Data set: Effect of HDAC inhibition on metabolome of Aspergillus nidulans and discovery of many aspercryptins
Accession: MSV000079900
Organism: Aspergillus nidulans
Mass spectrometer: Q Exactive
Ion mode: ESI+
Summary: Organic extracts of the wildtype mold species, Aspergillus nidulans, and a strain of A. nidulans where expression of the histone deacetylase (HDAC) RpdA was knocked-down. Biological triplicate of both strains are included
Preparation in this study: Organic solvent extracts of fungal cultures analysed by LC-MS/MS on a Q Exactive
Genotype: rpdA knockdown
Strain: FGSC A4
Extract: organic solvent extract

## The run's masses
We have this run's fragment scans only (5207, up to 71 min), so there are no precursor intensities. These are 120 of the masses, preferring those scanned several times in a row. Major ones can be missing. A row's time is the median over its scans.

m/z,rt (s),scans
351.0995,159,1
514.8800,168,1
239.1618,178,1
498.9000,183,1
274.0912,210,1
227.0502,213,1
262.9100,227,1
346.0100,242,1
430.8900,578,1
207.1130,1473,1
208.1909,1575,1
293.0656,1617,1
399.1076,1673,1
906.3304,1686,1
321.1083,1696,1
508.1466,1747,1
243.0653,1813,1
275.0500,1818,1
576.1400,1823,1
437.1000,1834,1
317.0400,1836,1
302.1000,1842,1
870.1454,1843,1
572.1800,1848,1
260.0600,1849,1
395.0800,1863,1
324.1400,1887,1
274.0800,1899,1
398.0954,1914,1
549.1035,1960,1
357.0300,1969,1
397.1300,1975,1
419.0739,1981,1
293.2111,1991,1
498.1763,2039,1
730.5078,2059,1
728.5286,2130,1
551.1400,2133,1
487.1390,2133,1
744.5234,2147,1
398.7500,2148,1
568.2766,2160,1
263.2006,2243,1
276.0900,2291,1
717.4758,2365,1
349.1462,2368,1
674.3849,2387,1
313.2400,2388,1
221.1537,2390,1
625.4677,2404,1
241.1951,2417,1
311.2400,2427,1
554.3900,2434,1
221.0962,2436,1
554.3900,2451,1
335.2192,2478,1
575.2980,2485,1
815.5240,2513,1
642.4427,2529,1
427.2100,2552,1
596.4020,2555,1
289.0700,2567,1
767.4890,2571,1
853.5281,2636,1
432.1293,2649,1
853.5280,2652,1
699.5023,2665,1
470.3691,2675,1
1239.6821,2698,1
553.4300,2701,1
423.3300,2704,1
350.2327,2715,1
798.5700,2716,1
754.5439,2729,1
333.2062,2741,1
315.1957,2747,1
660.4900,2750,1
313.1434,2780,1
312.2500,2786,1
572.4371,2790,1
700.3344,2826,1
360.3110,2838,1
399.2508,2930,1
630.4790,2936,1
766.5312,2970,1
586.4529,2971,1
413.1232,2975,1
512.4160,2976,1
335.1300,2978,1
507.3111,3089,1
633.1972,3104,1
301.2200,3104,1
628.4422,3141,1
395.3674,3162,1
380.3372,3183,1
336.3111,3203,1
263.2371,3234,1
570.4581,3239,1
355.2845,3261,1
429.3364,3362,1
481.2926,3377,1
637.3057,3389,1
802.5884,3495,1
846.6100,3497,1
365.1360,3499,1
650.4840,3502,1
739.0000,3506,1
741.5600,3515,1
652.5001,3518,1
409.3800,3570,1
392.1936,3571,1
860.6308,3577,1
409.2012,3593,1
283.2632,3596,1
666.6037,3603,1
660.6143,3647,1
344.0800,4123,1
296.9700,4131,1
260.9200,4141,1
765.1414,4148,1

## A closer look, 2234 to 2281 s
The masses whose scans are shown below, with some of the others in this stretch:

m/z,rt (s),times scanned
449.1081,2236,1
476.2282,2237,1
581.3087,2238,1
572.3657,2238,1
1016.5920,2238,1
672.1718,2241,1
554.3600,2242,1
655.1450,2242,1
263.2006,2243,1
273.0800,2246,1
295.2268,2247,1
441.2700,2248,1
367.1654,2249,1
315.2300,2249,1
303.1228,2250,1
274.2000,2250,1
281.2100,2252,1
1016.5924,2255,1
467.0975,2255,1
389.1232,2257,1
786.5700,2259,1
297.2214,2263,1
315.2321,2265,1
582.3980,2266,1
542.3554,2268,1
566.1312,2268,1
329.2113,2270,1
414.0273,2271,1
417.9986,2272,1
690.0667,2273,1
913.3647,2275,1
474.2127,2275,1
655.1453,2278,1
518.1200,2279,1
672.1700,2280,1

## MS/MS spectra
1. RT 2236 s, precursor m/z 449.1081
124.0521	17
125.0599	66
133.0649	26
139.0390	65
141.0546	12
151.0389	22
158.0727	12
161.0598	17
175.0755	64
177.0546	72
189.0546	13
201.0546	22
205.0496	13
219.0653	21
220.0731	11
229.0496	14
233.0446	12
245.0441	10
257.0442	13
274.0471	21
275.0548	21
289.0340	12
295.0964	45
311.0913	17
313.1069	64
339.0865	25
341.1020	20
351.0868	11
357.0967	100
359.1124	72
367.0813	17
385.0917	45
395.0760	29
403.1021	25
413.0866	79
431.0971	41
Ion formula C21H21O11+; adduct and structure open. Confidence 1.00.
Annotated peaks: m/z 124.0521 C7H8O2+•; m/z 125.0599 C7H9O2+; m/z 133.0649 C9H9O+; m/z 139.0390 C7H7O3+; m/z 141.0546 C7H9O3+; m/z 151.0389 C8H7O3+; m/z 158.0727 C11H10O+•; m/z 161.0598 C10H9O2+; m/z 175.0755 C11H11O2+; m/z 177.0546 C10H9O3+; m/z 189.0546 C11H9O3+; m/z 201.0546 C12H9O3+; m/z 205.0496 C11H9O4+; m/z 219.0653 C12H11O4+; m/z 220.0731 C12H12O4+•; m/z 229.0496 C13H9O4+; m/z 233.0446 C12H9O5+; m/z 245.0441 C13H9O5+; m/z 257.0442 C14H9O5+; m/z 274.0471 C14H10O6+•; m/z 275.0548 C14H11O6+; m/z 289.0340 C14H9O7+; m/z 295.0964 C18H15O4+; m/z 311.0913 C18H15O5+; m/z 313.1069 C18H17O5+; m/z 339.0865 C19H15O6+; m/z 341.1020 C19H17O6+; m/z 351.0868 C20H15O6+; m/z 357.0967 C19H17O7+; m/z 359.1124 C19H19O7+; m/z 367.0813 C20H15O7+; m/z 385.0917 C20H17O8+; m/z 395.0760 C21H15O8+; m/z 403.1021 C20H19O9+; m/z 413.0866 C21H17O9+; m/z 431.0971 C21H19O10+

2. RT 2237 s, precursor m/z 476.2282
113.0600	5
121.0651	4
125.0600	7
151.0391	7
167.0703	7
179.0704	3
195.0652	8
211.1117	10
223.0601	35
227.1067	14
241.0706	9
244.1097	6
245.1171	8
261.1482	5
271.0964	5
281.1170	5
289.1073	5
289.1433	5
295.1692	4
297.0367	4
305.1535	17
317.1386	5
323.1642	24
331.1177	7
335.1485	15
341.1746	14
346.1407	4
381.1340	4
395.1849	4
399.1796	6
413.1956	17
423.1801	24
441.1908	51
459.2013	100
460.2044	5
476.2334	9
Ion C25H34NO8+, likely [M+NH4]+ of C25H30O8; structure open. Confidence 0.99.
Annotated peaks: m/z 113.0600 C6H9O2+; m/z 125.0600 C7H9O2+; m/z 151.0391 C8H7O3+; m/z 167.0703 C9H11O3+; m/z 195.0652 C10H11O4+; m/z 211.1117 C15H15O+; m/z 223.0601 C11H11O5+; m/z 227.1067 C15H15O2+; m/z 241.0706 C11H13O6+; m/z 245.1171 C15H17O3+; m/z 261.1482 C16H21O3+; m/z 271.0964 C16H15O4+; m/z 281.1170 C18H17O3+; m/z 289.1073 C16H17O5+; m/z 289.1433 C17H21O4+; m/z 295.1692 C20H23O2+; m/z 317.1386 C18H21O5+; m/z 323.1642 C21H23O3+; m/z 331.1177 C18H19O6+; m/z 335.1485 C18H23O6+; m/z 341.1746 C21H25O4+; m/z 395.1849 C24H27O5+; m/z 399.1796 C23H27O6+; m/z 413.1956 C24H29O6+; m/z 423.1801 C25H27O6+; m/z 441.1908 C25H29O7+; m/z 459.2013 C25H31O8+; m/z 476.2334 C25H34NO8+ (precursor)

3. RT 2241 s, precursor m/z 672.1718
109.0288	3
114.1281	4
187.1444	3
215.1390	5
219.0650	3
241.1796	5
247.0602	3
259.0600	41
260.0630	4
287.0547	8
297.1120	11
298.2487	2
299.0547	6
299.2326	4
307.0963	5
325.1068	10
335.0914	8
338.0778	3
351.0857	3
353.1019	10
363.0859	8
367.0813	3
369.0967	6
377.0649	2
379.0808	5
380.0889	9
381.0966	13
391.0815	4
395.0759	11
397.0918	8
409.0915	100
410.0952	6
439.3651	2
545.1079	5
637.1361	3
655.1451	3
Ranked ion formulas (unconfirmed): C35H30NO13+ 0.56. Assuming C35H30NO13+: peaks explained: 545.1079 C29H21O11+, 409.0915 C22H17O8+, 397.0918 C21H17O8+, 395.0759 C21H15O8+, 391.0815 C22H15O7+, 381.0966 C21H17O7+, 379.0808 C21H15O7+, 369.0967 C20H17O7+, 363.0859 C21H15O6+, 353.1019 C20H17O6+, 335.0914 C20H15O5+, 325.1068 C19H17O5+, 307.0963 C19H15O4+, 299.0547 C16H11O6+, 297.1120 C18H17O4+, 287.0547 C15H11O6+, 259.0600 C14H11O5+.

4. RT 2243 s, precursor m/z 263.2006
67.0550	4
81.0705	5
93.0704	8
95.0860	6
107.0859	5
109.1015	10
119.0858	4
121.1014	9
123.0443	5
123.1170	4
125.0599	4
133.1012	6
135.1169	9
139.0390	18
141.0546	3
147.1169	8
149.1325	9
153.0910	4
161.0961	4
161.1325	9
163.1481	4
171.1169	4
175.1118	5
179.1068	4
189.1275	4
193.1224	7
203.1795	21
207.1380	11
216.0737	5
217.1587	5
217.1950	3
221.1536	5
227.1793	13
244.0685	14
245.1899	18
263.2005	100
Ion formula C17H27O2+; adduct and structure open. Confidence 1.00.
Annotated peaks: m/z 67.0550 C5H7+; m/z 81.0705 C6H9+; m/z 93.0704 C7H9+; m/z 95.0860 C7H11+; m/z 107.0859 C8H11+; m/z 109.1015 C8H13+; m/z 119.0858 C9H11+; m/z 121.1014 C9H13+; m/z 123.0443 C7H7O2+; m/z 123.1170 C9H15+; m/z 125.0599 C7H9O2+; m/z 133.1012 C10H13+; m/z 135.1169 C10H15+; m/z 147.1169 C11H15+; m/z 149.1325 C11H17+; m/z 153.0910 C9H13O2+; m/z 161.0961 C11H13O+; m/z 161.1325 C12H17+; m/z 163.1481 C12H19+; m/z 175.1118 C12H15O+; m/z 179.1068 C11H15O2+; m/z 189.1275 C13H17O+; m/z 193.1224 C12H17O2+; m/z 203.1795 C15H23+; m/z 207.1380 C13H19O2+; m/z 217.1587 C15H21O+; m/z 217.1950 C16H25+; m/z 221.1536 C14H21O2+; m/z 227.1793 C17H23+; m/z 245.1899 C17H25O+; m/z 263.2005 C17H27O2+ (precursor)

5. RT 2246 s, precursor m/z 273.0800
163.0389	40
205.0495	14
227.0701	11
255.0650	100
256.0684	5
Likely calcium adduct ion: CaC14H17O3+. Confidence 0.57.

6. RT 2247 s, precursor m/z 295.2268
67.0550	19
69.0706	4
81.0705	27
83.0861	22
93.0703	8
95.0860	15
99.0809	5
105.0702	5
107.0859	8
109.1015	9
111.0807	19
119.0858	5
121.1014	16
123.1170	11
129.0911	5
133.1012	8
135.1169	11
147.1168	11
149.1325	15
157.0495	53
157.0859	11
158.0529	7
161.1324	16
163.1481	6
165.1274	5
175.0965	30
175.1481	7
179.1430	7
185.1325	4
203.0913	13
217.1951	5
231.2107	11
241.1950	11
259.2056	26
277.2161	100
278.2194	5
Ion formula C18H31O3+; adduct and structure open. Confidence 1.00.
Annotated peaks: m/z 67.0550 C5H7+; m/z 69.0706 C5H9+; m/z 81.0705 C6H9+; m/z 83.0861 C6H11+; m/z 93.0703 C7H9+; m/z 95.0860 C7H11+; m/z 99.0809 C6H11O+; m/z 105.0702 C8H9+; m/z 107.0859 C8H11+; m/z 109.1015 C8H13+; m/z 111.0807 C7H11O+; m/z 119.0858 C9H11+; m/z 121.1014 C9H13+; m/z 123.1170 C9H15+; m/z 129.0911 C7H13O2+; m/z 133.1012 C10H13+; m/z 135.1169 C10H15+; m/z 147.1168 C11H15+; m/z 149.1325 C11H17+; m/z 157.0859 C8H13O3+; m/z 161.1324 C12H17+; m/z 163.1481 C12H19+; m/z 165.1274 C11H17O+; m/z 175.1481 C13H19+; m/z 179.1430 C12H19O+; m/z 217.1951 C16H25+; m/z 231.2107 C17H27+; m/z 241.1950 C18H25+; m/z 259.2056 C18H27O+; m/z 277.2161 C18H29O2+

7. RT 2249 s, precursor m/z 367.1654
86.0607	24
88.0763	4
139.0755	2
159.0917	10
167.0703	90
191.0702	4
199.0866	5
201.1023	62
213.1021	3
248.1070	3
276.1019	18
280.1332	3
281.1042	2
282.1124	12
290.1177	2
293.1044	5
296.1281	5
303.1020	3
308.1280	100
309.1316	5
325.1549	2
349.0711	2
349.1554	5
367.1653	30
Ion C21H23N2O4+, likely [M+H]+ of C21H22N2O4; structure open. Confidence 0.83.
Annotated peaks: m/z 86.0607 C4H8NO+; m/z 159.0917 C10H11N2+; m/z 167.0703 C9H11O3+; m/z 199.0866 C12H11N2O+; m/z 201.1023 C12H13N2O+; m/z 276.1019 C18H14NO2+; m/z 282.1124 C17H16NO3+; m/z 296.1281 C18H18NO3+; m/z 308.1280 C19H18NO3+; m/z 349.1554 C21H21N2O3+; m/z 367.1653 C21H23N2O4+ (precursor)

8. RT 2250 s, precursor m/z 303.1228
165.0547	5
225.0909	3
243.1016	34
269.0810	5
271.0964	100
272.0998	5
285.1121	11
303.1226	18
Ion C17H19O5+, likely [M+H]+ of C17H18O5; structure open. Confidence 0.75.
Annotated peaks: m/z 165.0547 C9H9O3+; m/z 243.1016 C15H15O3+; m/z 269.0810 C16H13O4+; m/z 271.0964 C16H15O4+; m/z 285.1121 C17H17O4+; m/z 303.1226 C17H19O5+ (precursor)

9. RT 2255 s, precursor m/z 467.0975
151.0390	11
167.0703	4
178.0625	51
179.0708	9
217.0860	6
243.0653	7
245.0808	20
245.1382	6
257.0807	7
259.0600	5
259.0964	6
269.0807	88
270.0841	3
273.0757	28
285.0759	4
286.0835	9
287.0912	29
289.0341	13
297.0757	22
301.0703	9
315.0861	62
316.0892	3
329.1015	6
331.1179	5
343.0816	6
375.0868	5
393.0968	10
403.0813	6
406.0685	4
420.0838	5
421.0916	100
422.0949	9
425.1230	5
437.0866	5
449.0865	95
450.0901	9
Ion formula C24H19O10+; adduct and structure open. Confidence 0.97.
Annotated peaks: m/z 151.0390 C8H7O3+; m/z 178.0625 C10H10O3+•; m/z 179.0708 C10H11O3+; m/z 217.0860 C13H13O3+; m/z 243.0653 C14H11O4+; m/z 245.0808 C14H13O4+; m/z 257.0807 C15H13O4+; m/z 259.0600 C14H11O5+; m/z 269.0807 C16H13O4+; m/z 273.0757 C15H13O5+; m/z 285.0759 C16H13O5+; m/z 287.0912 C16H15O5+; m/z 289.0341 C14H9O7+; m/z 297.0757 C17H13O5+; m/z 301.0703 C16H13O6+; m/z 315.0861 C17H15O6+; m/z 343.0816 C18H15O7+; m/z 375.0868 C22H15O6+; m/z 393.0968 C22H17O7+; m/z 403.0813 C23H15O7+; m/z 421.0916 C23H17O8+; m/z 437.0866 C23H17O9+; m/z 449.0865 C24H17O9+

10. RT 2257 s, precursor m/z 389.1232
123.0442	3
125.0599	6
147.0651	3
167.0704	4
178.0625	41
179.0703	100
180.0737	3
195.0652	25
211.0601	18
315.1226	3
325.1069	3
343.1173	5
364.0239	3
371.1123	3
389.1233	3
Ion formula C20H21O8+; adduct and structure open. Confidence 0.97.
Possible structures for C20H20O8 [M+H]+ (probability): Epoxyquinol B, CC1OC2C3=C(C(=O)C4OC4C3O)C1C1C(C)OC=C3C(O)C4OC4C(=O)C321 32%; something else 68%
Annotated peaks: m/z 125.0599 C7H9O2+; m/z 178.0625 C10H10O3+•; m/z 179.0703 C10H11O3+; m/z 195.0652 C10H11O4+; m/z 211.0601 C10H11O5+; m/z 343.1173 C19H19O6+; m/z 389.1233 C20H21O8+ (precursor)

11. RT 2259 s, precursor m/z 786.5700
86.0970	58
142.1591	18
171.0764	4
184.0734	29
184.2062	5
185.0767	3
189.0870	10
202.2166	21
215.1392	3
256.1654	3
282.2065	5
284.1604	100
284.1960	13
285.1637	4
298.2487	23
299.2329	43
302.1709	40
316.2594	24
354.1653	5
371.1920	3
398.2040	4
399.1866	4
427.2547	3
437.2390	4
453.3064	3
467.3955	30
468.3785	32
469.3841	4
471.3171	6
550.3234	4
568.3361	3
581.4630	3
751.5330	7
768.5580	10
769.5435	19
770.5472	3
Losses from the precursor: NH3 to 769.5435. Fragments with one fitting formula: 142.1591 C9H20N+, 86.0970 C5H12N+.

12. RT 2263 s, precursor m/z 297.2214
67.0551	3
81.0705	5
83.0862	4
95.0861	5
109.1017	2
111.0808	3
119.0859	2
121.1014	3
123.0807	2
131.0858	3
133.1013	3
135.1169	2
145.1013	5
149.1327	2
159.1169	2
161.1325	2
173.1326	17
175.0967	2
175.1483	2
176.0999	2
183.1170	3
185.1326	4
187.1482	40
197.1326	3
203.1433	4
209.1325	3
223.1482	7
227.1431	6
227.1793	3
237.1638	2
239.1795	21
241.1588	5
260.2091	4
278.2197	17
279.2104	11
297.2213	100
Ion formula C21H29O+; adduct and structure open. Confidence 0.99.
Annotated peaks: m/z 67.0551 C5H7+; m/z 81.0705 C6H9+; m/z 83.0862 C6H11+; m/z 95.0861 C7H11+; m/z 109.1017 C8H13+; m/z 111.0808 C7H11O+; m/z 119.0859 C9H11+; m/z 121.1014 C9H13+; m/z 123.0807 C8H11O+; m/z 131.0858 C10H11+; m/z 133.1013 C10H13+; m/z 135.1169 C10H15+; m/z 145.1013 C11H13+; m/z 149.1327 C11H17+; m/z 159.1169 C12H15+; m/z 161.1325 C12H17+; m/z 173.1326 C13H17+; m/z 175.1483 C13H19+; m/z 183.1170 C14H15+; m/z 185.1326 C14H17+; m/z 187.1482 C14H19+; m/z 197.1326 C15H17+; m/z 203.1433 C14H19O+; m/z 209.1325 C16H17+; m/z 223.1482 C17H19+; m/z 227.1431 C16H19O+; m/z 227.1793 C17H23+; m/z 237.1638 C18H21+; m/z 239.1795 C18H23+; m/z 241.1588 C17H21O+; m/z 279.2104 C21H27+; m/z 297.2213 C21H29O+ (precursor)

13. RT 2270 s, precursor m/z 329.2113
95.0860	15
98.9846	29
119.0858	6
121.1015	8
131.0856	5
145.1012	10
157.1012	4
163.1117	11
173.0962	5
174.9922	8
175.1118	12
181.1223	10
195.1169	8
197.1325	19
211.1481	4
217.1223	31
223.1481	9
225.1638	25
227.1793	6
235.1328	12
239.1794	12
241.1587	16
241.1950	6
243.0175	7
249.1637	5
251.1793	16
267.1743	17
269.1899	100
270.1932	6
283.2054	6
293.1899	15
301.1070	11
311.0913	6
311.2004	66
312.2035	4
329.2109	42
Ion formula C21H29O3+; adduct and structure open. Confidence 1.00.
Annotated peaks: m/z 95.0860 C7H11+; m/z 119.0858 C9H11+; m/z 121.1015 C9H13+; m/z 131.0856 C10H11+; m/z 145.1012 C11H13+; m/z 157.1012 C12H13+; m/z 163.1117 C11H15O+; m/z 173.0962 C12H13O+; m/z 175.1118 C12H15O+; m/z 181.1223 C11H17O2+; m/z 195.1169 C15H15+; m/z 197.1325 C15H17+; m/z 211.1481 C16H19+; m/z 217.1223 C14H17O2+; m/z 223.1481 C17H19+; m/z 225.1638 C17H21+; m/z 227.1793 C17H23+; m/z 235.1328 C14H19O3+; m/z 239.1794 C18H23+; m/z 241.1587 C17H21O+; m/z 241.1950 C18H25+; m/z 249.1637 C19H21+; m/z 251.1793 C19H23+; m/z 267.1743 C19H23O+; m/z 269.1899 C19H25O+; m/z 283.2054 C20H27O+; m/z 293.1899 C21H25O+; m/z 311.2004 C21H27O2+; m/z 329.2109 C21H29O3+ (precursor)

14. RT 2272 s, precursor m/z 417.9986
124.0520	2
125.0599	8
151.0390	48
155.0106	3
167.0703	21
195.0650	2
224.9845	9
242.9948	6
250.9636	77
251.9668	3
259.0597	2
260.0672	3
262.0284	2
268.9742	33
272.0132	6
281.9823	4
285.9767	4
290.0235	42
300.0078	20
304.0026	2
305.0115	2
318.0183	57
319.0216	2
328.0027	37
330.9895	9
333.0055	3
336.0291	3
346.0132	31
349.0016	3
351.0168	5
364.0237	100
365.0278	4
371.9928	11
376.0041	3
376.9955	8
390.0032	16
Losses from the precursor: CO to 390.0032, CH2O2 to 371.9928.

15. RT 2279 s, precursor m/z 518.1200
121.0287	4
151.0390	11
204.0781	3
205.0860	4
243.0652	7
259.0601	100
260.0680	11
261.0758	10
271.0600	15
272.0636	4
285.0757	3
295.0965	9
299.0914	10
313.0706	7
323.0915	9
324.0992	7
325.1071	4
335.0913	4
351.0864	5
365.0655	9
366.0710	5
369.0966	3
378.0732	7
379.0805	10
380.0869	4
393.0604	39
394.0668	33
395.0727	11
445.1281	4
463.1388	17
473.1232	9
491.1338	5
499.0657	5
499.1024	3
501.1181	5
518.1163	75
Ranked ion formulas (unconfirmed): C26H20N3O9+ 0.11.

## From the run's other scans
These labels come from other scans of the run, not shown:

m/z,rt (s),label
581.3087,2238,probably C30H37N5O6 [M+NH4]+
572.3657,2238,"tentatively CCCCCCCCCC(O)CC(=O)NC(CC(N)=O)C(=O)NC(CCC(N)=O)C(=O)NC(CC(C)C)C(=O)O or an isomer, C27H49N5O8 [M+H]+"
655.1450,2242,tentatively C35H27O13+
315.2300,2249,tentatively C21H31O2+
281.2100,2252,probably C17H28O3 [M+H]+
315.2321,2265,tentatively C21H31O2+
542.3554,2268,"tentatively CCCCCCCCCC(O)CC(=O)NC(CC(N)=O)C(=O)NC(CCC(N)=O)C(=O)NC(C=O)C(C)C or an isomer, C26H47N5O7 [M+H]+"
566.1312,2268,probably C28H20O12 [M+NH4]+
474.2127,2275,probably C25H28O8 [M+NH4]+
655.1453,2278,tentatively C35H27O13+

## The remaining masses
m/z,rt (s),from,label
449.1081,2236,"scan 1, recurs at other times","C21H21O11+ (perhaps background, or a peak's tail)"
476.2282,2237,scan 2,probably C25H30O8 [M+NH4]+
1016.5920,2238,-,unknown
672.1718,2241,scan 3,unknown
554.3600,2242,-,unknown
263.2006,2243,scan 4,C17H27O2+
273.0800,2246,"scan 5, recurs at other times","probably a calcium adduct ion (perhaps background, or a peak's tail)"
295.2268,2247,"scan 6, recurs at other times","C18H31O3+ (perhaps background, or a peak's tail)"
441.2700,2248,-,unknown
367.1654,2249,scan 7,probably C21H22N2O4 [M+H]+
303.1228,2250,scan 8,probably C17H18O5 [M+H]+
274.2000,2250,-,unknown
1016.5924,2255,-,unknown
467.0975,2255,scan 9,C24H19O10+
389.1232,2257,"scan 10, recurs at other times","C20H21O8+ (perhaps background, or a peak's tail)"
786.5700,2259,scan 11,unknown
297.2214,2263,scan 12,C21H29O+
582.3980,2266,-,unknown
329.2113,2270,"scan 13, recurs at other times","C21H29O3+ (perhaps background, or a peak's tail)"
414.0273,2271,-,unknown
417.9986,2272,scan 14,unknown
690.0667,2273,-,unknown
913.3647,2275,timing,probably [2M+H]+ of the molecule that gives 474.2127 (C25H28O8)
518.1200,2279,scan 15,unknown
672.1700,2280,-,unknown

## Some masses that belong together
- At 2275 s, 2 masses probably come from one molecule, C25H28O8: 474.2127 [M+NH4]+ and 913.3647 [2M+H]+.